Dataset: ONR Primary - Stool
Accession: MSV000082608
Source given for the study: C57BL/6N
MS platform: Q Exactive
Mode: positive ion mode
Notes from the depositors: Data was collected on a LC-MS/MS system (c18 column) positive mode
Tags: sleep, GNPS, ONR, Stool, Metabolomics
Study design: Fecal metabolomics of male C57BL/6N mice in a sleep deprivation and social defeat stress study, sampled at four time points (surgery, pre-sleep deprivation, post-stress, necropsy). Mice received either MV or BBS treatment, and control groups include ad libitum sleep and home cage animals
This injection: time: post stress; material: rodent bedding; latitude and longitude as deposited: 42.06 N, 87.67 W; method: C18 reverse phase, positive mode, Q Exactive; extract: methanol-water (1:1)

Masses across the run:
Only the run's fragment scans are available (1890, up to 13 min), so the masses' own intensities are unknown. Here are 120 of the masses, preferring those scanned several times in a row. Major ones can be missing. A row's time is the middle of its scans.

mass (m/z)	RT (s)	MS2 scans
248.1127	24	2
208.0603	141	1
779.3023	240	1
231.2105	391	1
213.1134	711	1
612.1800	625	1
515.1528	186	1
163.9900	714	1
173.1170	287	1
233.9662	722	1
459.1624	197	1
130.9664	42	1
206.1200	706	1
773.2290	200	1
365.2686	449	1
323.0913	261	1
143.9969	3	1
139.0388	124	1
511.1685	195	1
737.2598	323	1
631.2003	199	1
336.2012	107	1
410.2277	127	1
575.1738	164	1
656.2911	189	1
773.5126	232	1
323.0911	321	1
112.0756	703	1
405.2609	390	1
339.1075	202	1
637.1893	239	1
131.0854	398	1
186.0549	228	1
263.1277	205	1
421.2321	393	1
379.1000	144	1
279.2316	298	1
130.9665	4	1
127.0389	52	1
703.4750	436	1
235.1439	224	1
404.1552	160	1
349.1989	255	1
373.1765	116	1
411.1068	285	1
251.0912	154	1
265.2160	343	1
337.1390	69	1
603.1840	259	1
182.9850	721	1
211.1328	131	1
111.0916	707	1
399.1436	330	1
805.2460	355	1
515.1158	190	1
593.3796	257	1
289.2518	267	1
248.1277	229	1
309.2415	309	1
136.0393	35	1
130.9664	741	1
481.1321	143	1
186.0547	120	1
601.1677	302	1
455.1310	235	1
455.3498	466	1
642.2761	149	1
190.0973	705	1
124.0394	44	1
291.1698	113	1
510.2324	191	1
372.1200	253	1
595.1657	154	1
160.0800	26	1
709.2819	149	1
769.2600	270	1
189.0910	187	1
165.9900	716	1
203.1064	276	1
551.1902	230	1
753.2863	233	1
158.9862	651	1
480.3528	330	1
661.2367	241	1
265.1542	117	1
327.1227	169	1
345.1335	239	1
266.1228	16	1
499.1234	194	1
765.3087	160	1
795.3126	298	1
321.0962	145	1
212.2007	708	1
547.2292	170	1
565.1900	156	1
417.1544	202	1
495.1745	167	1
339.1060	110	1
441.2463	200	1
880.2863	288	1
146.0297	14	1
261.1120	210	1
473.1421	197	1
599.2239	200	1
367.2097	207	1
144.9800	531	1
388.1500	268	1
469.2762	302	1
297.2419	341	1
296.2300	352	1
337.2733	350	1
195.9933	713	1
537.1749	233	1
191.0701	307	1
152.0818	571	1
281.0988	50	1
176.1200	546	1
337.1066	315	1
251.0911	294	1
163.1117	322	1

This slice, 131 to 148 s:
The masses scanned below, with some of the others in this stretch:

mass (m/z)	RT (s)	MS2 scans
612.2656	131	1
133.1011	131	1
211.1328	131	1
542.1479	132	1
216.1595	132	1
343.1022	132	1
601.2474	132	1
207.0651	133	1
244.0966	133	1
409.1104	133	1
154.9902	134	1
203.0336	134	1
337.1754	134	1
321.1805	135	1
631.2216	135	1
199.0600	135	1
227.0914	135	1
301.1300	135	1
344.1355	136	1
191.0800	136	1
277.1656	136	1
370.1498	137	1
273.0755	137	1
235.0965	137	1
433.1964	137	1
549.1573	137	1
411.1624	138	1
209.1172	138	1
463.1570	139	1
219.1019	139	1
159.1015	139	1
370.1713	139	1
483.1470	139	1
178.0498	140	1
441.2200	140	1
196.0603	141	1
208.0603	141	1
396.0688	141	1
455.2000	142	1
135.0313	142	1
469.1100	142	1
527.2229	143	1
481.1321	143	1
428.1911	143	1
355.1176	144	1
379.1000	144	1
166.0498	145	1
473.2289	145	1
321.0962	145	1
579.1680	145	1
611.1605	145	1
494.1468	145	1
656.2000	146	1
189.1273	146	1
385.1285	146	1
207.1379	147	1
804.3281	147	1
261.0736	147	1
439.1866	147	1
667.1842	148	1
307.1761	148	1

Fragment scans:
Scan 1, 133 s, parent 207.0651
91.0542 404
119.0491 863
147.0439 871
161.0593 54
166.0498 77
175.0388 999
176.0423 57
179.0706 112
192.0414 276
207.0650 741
Assigned product ions: 175.0388 C10H7O3+, 147.0439 C9H7O2+. Composition C11H11O4+; not identified further. Class: Cinnamic acids and derivatives.

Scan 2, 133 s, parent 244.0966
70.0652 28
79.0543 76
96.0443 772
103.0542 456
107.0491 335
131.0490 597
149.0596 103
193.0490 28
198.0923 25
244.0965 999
Assigned product ions: 149.0596 C9H9O2+, 131.0490 C9H7O+, 107.0491 C7H7O+, 103.0542 C8H7+, 96.0443 C5H6NO+, 79.0543 C6H7+. Composition C14H14NO3+; not identified further. Class: Phenylpropanoic acids.

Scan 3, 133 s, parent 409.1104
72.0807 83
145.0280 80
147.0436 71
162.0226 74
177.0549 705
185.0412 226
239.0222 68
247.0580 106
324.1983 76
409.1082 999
Neutral losses: C6H10O5 to 247.0580. Low-mass fragments fit 72.0807 C4H10N+. Formula: undetermined. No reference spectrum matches.

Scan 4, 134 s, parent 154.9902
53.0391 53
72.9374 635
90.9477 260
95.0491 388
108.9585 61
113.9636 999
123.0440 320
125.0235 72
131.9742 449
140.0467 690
Likely inorganic or metal-containing ion.

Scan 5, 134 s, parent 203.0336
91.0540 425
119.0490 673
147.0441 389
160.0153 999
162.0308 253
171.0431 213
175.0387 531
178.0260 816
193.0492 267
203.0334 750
Peaks explained: 175.0387 C10H7O3+, 147.0441 C9H7O2+, 119.0490 C8H7O+. Composition C11H7O4+; not identified further.

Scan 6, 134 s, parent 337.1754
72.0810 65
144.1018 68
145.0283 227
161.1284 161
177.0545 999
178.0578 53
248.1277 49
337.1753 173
Assigned ions: 177.0545 C10H9O3+, 161.1284 C7H17N2O2+, 145.0283 C9H5O2+. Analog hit: Diferuloyl putrescine | COc1cc(C=CC(=O)NCCCCNC(=O)C=Cc2ccc(O)c(OC)c2)ccc1O | [M+H]+ | delta -104.0262 | -C7H4O. That gives C17H24N2O5 ([M+H]+). The scaffold is a hypothesis.

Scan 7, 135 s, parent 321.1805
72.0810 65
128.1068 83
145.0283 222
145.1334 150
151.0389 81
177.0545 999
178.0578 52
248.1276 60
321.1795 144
Peaks explained: 248.1276 C14H18NO3+, 177.0545 C10H9O3+, 145.1334 C7H17N2O+, 145.0283 C9H5O2+, 128.1068 C7H14NO+, 72.0810 C4H10N+. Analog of Feruloylputrescine (COc1cc(C=CC(=O)NCCCCN)ccc1O); mass difference +56.0262, +C3H4O. Likely C17H24N2O4, observed as [M+H]+. The scaffold is a hypothesis.

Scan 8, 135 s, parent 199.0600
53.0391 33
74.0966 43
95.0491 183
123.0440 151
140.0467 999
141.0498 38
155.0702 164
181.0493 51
Losses: CO2 (carbon dioxide) to 155.0702. [M+H]+, C9H10O5, COc1cc(C(=O)O)cc(OC)c1O, Syringic acid [level 2]. Class: Benzenoids > Benzene and substituted derivatives.

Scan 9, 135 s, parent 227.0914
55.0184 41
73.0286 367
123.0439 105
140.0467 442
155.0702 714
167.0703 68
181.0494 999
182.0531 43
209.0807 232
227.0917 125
Assigned product ions: 209.0807 C11H13O4+, 181.0494 C9H9O4+, 155.0702 C8H11O3+, 73.0286 C3H5O2+. Composition C11H15O5+; not identified further. Class: Organooxygen compounds.

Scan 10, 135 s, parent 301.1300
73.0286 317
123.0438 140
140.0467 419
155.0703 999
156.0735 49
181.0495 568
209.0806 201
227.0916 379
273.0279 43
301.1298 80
Low-mass fragments fit 155.0703 C8H11O3+, 123.0438 C7H7O2+, 73.0286 C3H5O2+. Formula: undetermined. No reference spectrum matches.

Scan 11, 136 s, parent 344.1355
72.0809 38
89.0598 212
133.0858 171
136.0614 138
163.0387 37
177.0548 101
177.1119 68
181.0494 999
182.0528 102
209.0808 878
Low-mass fragments fit 136.0614 C5H6N5+, 133.0858 C6H13O3+, 89.0598 C4H9O2+. Often a marker: 133.0858 (polyethylene glycol unit), 89.0598 (polyethylene glycol unit); isomers are possible. Candidate ion formulas, none certain: C16H18N5O4+ 0.18. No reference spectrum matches.

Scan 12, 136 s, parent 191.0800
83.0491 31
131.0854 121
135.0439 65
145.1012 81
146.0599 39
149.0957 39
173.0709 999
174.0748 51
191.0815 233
Formula: undetermined. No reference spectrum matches.

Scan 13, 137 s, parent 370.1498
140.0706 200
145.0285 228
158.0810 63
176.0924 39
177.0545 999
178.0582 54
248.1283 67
Formula only (level 4): ion C17H24NO8+; adduct uncertain.

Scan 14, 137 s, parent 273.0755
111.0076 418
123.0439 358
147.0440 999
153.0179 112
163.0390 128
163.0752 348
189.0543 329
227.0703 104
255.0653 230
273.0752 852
Neutral losses: H2O to 255.0653, CH2O2 to 227.0703. Ion C15H13O5+, likely [M+H]+ of C15H12O5; structure open. This scan alone may not settle the call.
Candidates for C15H12O5 [M+H]+, with the chance of each:
  2-(3,4-dihydroxyphenyl)-2H-chromene-5,7-diol, Oc1cc(O)c2c(c1)OC(c1ccc(O)c(O)c1)C=C2 (0.20)
  Naringenin chalcone, O=C(C=Cc1ccc(O)cc1)c1c(O)cc(O)cc1O (0.06)
  2-(4-hydroxyphenoxy)-2H-chromene-5,7-diol, Oc1ccc(OC2C=Cc3c(O)cc(O)cc3O2)cc1 (0.05)
  3-(2,3-dihydroxyphenyl)-2H-chromene-5,7-diol, Oc1cc(O)c2c(c1)OCC(c1cccc(O)c1O)=C2 (0.04)
  O=c1cc(O)cc(C=CC=Cc2ccc(O)c(O)c2)o1 (in silico) (0.03)
  other (0.62)

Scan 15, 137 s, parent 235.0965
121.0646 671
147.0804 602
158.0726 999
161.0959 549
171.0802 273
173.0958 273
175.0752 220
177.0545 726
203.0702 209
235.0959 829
Assigned ions: 177.0545 C10H9O3+, 161.0959 C11H13O+, 147.0804 C10H11O+, 121.0646 C8H9O+. Formula only (level 4): ion C13H15O4+; adduct uncertain.

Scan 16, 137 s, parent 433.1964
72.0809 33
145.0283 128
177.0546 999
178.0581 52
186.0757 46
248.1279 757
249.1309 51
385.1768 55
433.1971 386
Fragment formulas: 385.1768 C21H25N2O5+, 248.1279 C14H18NO3+, 186.0757 C8H12NO4+, 177.0546 C10H9O3+, 145.0283 C9H5O2+. Ion formula probably C22H29N2O7+.

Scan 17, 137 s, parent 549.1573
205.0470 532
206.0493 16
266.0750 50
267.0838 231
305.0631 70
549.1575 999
Peaks explained: 305.0631 C13H14NaO7+, 267.0838 C11H16NaO6+, 205.0470 C9H10NaO4+. Ion C24H30NaO13+, likely [M+Na]+ of C24H30O13; structure open.
Candidates for C24H30O13 [M+Na]+, with the chance of each:
  COc1cc(C(O)C(O)CO)cc(OC)c1OC1OC(COC(=O)c2ccc(O)cc2)C(O)C(O)C1O (in silico) (0.18)
  other (0.82)

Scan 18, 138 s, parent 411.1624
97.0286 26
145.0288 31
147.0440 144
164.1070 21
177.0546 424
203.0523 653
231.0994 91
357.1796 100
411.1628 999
Neutral losses: C6H12O6 to 231.0994. Ion formula probably C18H28NaO9+. This scan alone may not settle the call.

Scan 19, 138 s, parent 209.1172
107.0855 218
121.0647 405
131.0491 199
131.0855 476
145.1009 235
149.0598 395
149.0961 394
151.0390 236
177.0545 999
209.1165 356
Neutral losses: C2H4O2 to 149.0961, CH2O2 + H2O to 145.1009. Fragment formulas: 131.0855 C10H11+, 121.0647 C8H9O+. Composition C12H17O3+; not identified further.

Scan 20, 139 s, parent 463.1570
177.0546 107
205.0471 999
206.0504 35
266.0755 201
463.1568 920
Fragment formulas: 205.0471 C9H10NaO4+, 177.0546 C10H9O3+. Tentatively COc1cc(C(O)C(CO)Oc2c(OC)cc(C(O)C(O)CO)cc2OC)ccc1O (C21H28O10, [M+Na]+).
Candidates for C21H28O10 [M+Na]+, with the chance of each:
  COc1cc(C(O)C(CO)Oc2c(OC)cc(C(O)C(O)CO)cc2OC)ccc1O (0.58)
  other (0.42)

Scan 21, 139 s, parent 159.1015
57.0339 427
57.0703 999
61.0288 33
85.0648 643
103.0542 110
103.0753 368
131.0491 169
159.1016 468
Assigned product ions: 85.0648 C5H9O+, 57.0703 C4H9+. Composition C8H15O3+; not identified further.

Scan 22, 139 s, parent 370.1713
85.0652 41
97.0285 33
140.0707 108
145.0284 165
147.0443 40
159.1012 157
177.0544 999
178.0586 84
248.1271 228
Low-mass fragments fit 159.1012 C8H15O3+, 140.0707 C7H10NO2+. Formula: undetermined. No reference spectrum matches.

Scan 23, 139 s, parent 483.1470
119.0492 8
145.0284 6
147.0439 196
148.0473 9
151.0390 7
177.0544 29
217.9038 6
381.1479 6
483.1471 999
Fragments: 177.0544 C10H9O3+, 147.0439 C9H7O2+, 119.0492 C8H7O+. Ion formula probably C22H27O12+.

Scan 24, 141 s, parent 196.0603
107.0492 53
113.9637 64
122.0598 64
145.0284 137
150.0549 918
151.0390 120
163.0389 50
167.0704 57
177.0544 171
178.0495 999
Neutral losses: H2O to 178.0495, CH3NO to 151.0390, CH2O2 to 150.0549. Fragments: 178.0495 C9H8NO3+, 150.0549 C8H8NO2+. Tentatively 2-Hydroxy-7-methoxy-2H-1,4-benzoxazin-3(4H)-one, COc1ccc2c(c1)OC(O)C(=O)N2 (C9H9NO4, [M+H]+).
Candidates for C9H9NO4 [M+H]+, with the chance of each:
  2-Hydroxy-7-methoxy-2H-1,4-benzoxazin-3(4H)-one, COc1ccc2c(c1)OC(O)C(=O)N2 (0.53)
  other (0.47)

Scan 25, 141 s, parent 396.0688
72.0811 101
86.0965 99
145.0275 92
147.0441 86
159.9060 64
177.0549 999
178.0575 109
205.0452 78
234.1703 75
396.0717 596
Low-mass fragments fit 86.0965 C5H12N+, 72.0811 C4H10N+. Formula: undetermined. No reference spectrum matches.

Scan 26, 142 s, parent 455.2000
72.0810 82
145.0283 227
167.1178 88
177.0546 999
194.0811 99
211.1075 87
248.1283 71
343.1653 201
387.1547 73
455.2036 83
Low-mass fragments fit 167.1178 C9H15N2O+, 72.0810 C4H10N+. Formula: undetermined. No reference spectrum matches.

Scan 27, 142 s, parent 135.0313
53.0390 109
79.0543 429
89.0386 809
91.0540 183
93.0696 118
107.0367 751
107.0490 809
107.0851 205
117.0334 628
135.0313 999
Neutral losses: CO to 107.0367. Low-mass fragments fit 89.0386 C7H5+, 53.0390 C4H5+. Formula: undetermined. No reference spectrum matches.

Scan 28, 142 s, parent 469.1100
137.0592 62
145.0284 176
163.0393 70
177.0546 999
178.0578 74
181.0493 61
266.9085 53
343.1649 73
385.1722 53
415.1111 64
Assigned ions: 181.0493 C9H9O4+, 177.0546 C10H9O3+, 163.0393 C9H7O3+, 145.0284 C9H5O2+, 137.0592 C8H9O2+. Ion formula probably C22H22NaO10+.

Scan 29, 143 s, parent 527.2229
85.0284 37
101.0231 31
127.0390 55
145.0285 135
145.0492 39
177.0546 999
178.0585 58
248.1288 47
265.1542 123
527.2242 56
Candidate ion formulas, none certain: C24H35N2O11+ 0.74. Assuming C24H35N2O11+: assigned product ions: 177.0546 C10H9O3+, 145.0285 C9H5O2+. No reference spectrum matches.

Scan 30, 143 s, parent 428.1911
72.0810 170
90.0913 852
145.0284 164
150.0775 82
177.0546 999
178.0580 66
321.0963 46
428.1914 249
Low-mass fragments fit 150.0775 C6H8N5+, 90.0913 C4H12NO+, 72.0810 C4H10N+. Formula: undetermined. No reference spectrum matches.

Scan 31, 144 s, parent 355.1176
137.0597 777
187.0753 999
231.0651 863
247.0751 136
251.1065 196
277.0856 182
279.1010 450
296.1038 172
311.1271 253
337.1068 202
Composition C20H19O6+; not identified further.

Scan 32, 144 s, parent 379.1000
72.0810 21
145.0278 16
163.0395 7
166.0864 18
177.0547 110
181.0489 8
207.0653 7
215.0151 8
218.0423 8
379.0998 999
Ion formula probably C16H20NaO9+. This scan alone may not settle the call.
Candidates for C16H20O9 [M+Na]+, with the chance of each:
  COc1cc(C=CC(=O)O)ccc1OC1OC(CO)C(O)C(O)C1O (0.24)
  Gentiopicroside, C=CC1C2=CCOC(=O)C2=COC1OC1OC(CO)C(O)C(O)C1O (0.08)
  COc1ccc(C=CC(=O)O)cc1OC1OC(CO)C(O)C(O)C1O (0.06)
  other (0.62)

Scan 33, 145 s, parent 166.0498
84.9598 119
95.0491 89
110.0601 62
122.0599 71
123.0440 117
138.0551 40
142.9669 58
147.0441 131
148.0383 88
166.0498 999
Neutral losses: H2O to 148.0383, CO to 138.0551, HNCO to 123.0440, CO2 to 122.0599. Fragment formulas: 148.0383 C8H6NO2+, 123.0440 C7H7O2+, 95.0491 C6H7O+. Ion formula probably C8H8NO3+.

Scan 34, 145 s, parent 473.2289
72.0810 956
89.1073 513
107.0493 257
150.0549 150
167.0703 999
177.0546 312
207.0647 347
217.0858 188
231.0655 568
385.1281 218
Low-mass fragments fit 107.0493 C7H7O+, 89.1073 C4H13N2+, 72.0810 C4H10N+. Candidate ion formulas, none certain: C25H33N2O7+ 0.14. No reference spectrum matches.

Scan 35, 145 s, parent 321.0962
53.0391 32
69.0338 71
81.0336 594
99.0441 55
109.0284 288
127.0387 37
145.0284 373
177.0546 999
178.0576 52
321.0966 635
Assigned ions: 177.0546 C10H9O3+, 145.0284 C9H5O2+, 81.0336 C5H5O+. Composition C16H17O7+; not identified further. Class: Cinnamic acids and derivatives.

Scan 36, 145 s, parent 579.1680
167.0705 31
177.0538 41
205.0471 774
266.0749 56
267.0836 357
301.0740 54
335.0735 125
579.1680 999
Fragment formulas: 335.0735 C14H16NaO8+, 267.0836 C11H16NaO6+, 205.0471 C9H10NaO4+, 177.0538 C10H9O3+, 167.0705 C9H11O3+. Ion C25H32NaO14+, likely [M+Na]+ of C25H32O14; structure open.
Candidates for C25H32O14 [M+Na]+, with the chance of each:
  COc1cc(C(=O)OCC2OC(Oc3c(OC)cc(C(O)C(O)CO)cc3OC)C(O)C(O)C2O)ccc1O (in silico) (0.13)
  other (0.87)

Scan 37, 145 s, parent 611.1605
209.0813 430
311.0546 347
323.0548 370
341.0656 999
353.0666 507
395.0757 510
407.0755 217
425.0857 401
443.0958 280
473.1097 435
Peaks explained: 443.0958 C22H19O10+, 353.0666 C19H13O7+, 341.0656 C18H13O7+, 323.0548 C18H11O6+, 311.0546 C17H11O6+, 209.0813 C11H13O4+. Composition C27H31O16+; not identified further.

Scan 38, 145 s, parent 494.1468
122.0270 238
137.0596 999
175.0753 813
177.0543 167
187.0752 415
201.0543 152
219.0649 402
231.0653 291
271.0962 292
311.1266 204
Candidate ion formulas, none certain: C23H28NO9S+ 0.43. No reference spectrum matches.

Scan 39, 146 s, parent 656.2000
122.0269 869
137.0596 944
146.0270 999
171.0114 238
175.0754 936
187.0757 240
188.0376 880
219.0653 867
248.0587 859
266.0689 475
Formula: undetermined. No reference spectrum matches.

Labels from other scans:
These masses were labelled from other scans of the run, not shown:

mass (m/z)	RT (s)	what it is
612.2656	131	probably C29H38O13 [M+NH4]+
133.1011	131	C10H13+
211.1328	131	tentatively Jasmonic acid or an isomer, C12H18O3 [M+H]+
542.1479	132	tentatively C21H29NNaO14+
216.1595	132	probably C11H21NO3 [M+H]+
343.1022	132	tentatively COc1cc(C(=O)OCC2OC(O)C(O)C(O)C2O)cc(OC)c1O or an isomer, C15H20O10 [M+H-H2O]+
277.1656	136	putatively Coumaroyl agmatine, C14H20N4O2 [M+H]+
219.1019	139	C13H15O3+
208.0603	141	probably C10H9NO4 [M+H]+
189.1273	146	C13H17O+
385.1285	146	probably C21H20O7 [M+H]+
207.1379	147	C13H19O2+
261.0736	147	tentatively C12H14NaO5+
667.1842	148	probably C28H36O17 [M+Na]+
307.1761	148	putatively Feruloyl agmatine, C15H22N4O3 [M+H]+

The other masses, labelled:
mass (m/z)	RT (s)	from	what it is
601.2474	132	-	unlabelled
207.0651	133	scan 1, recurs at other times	C11H11O4+ (perhaps background, or a peak's tail)
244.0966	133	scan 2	C14H14NO3+
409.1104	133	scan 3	unlabelled
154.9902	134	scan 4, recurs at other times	probably an inorganic or metal-containing ion (perhaps background, or a peak's tail)
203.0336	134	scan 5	C11H7O4+
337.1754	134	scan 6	probably C17H24N2O5 [M+H]+
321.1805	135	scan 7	probably C17H24N2O4 [M+H]+
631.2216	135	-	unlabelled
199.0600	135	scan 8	putatively Syringic acid, C9H10O5 [M+H]+
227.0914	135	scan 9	C11H15O5+
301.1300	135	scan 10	unlabelled
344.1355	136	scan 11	unlabelled
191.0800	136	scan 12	unlabelled
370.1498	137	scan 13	C17H24NO8+
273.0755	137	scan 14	probably C15H12O5 [M+H]+
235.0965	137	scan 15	C13H15O4+
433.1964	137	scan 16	tentatively C22H29N2O7+
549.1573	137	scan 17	probably C24H30O13 [M+Na]+
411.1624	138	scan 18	tentatively C18H28NaO9+
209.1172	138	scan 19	C12H17O3+
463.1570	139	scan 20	tentatively COc1cc(C(O)C(CO)Oc2c(OC)cc(C(O)C(O)CO)cc2OC)ccc1O, C21H28O10 [M+Na]+
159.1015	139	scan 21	C8H15O3+
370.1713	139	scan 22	unlabelled
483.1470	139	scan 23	tentatively C22H27O12+
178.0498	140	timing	probably [M+H-H2O]+ of the molecule that gives 196.0603 (C9H9NO4)
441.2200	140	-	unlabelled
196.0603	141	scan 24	tentatively 2-Hydroxy-7-methoxy-2H-1,4-benzoxazin-3(4H)-one, C9H9NO4 [M+H]+
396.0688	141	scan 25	unlabelled
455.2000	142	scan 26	unlabelled
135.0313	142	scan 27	unlabelled
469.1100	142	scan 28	tentatively C22H22NaO10+
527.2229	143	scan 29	unlabelled
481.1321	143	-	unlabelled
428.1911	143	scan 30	unlabelled
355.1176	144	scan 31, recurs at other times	C20H19O6+ (perhaps background, or a peak's tail)
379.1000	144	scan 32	tentatively C16H20NaO9+
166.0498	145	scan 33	tentatively C8H8NO3+
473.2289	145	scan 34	unlabelled
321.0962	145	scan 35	C16H17O7+
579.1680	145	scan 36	probably C25H32O14 [M+Na]+
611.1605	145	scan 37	C27H31O16+
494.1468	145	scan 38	unlabelled
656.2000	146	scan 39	unlabelled
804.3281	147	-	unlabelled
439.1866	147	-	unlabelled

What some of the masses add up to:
- At 141 s, 2 masses probably come from one molecule, tentatively 2-Hydroxy-7-methoxy-2H-1,4-benzoxazin-3(4H)-one (C9H9NO4): 196.0603 [M+H]+ and 178.0498 [M+H-H2O]+.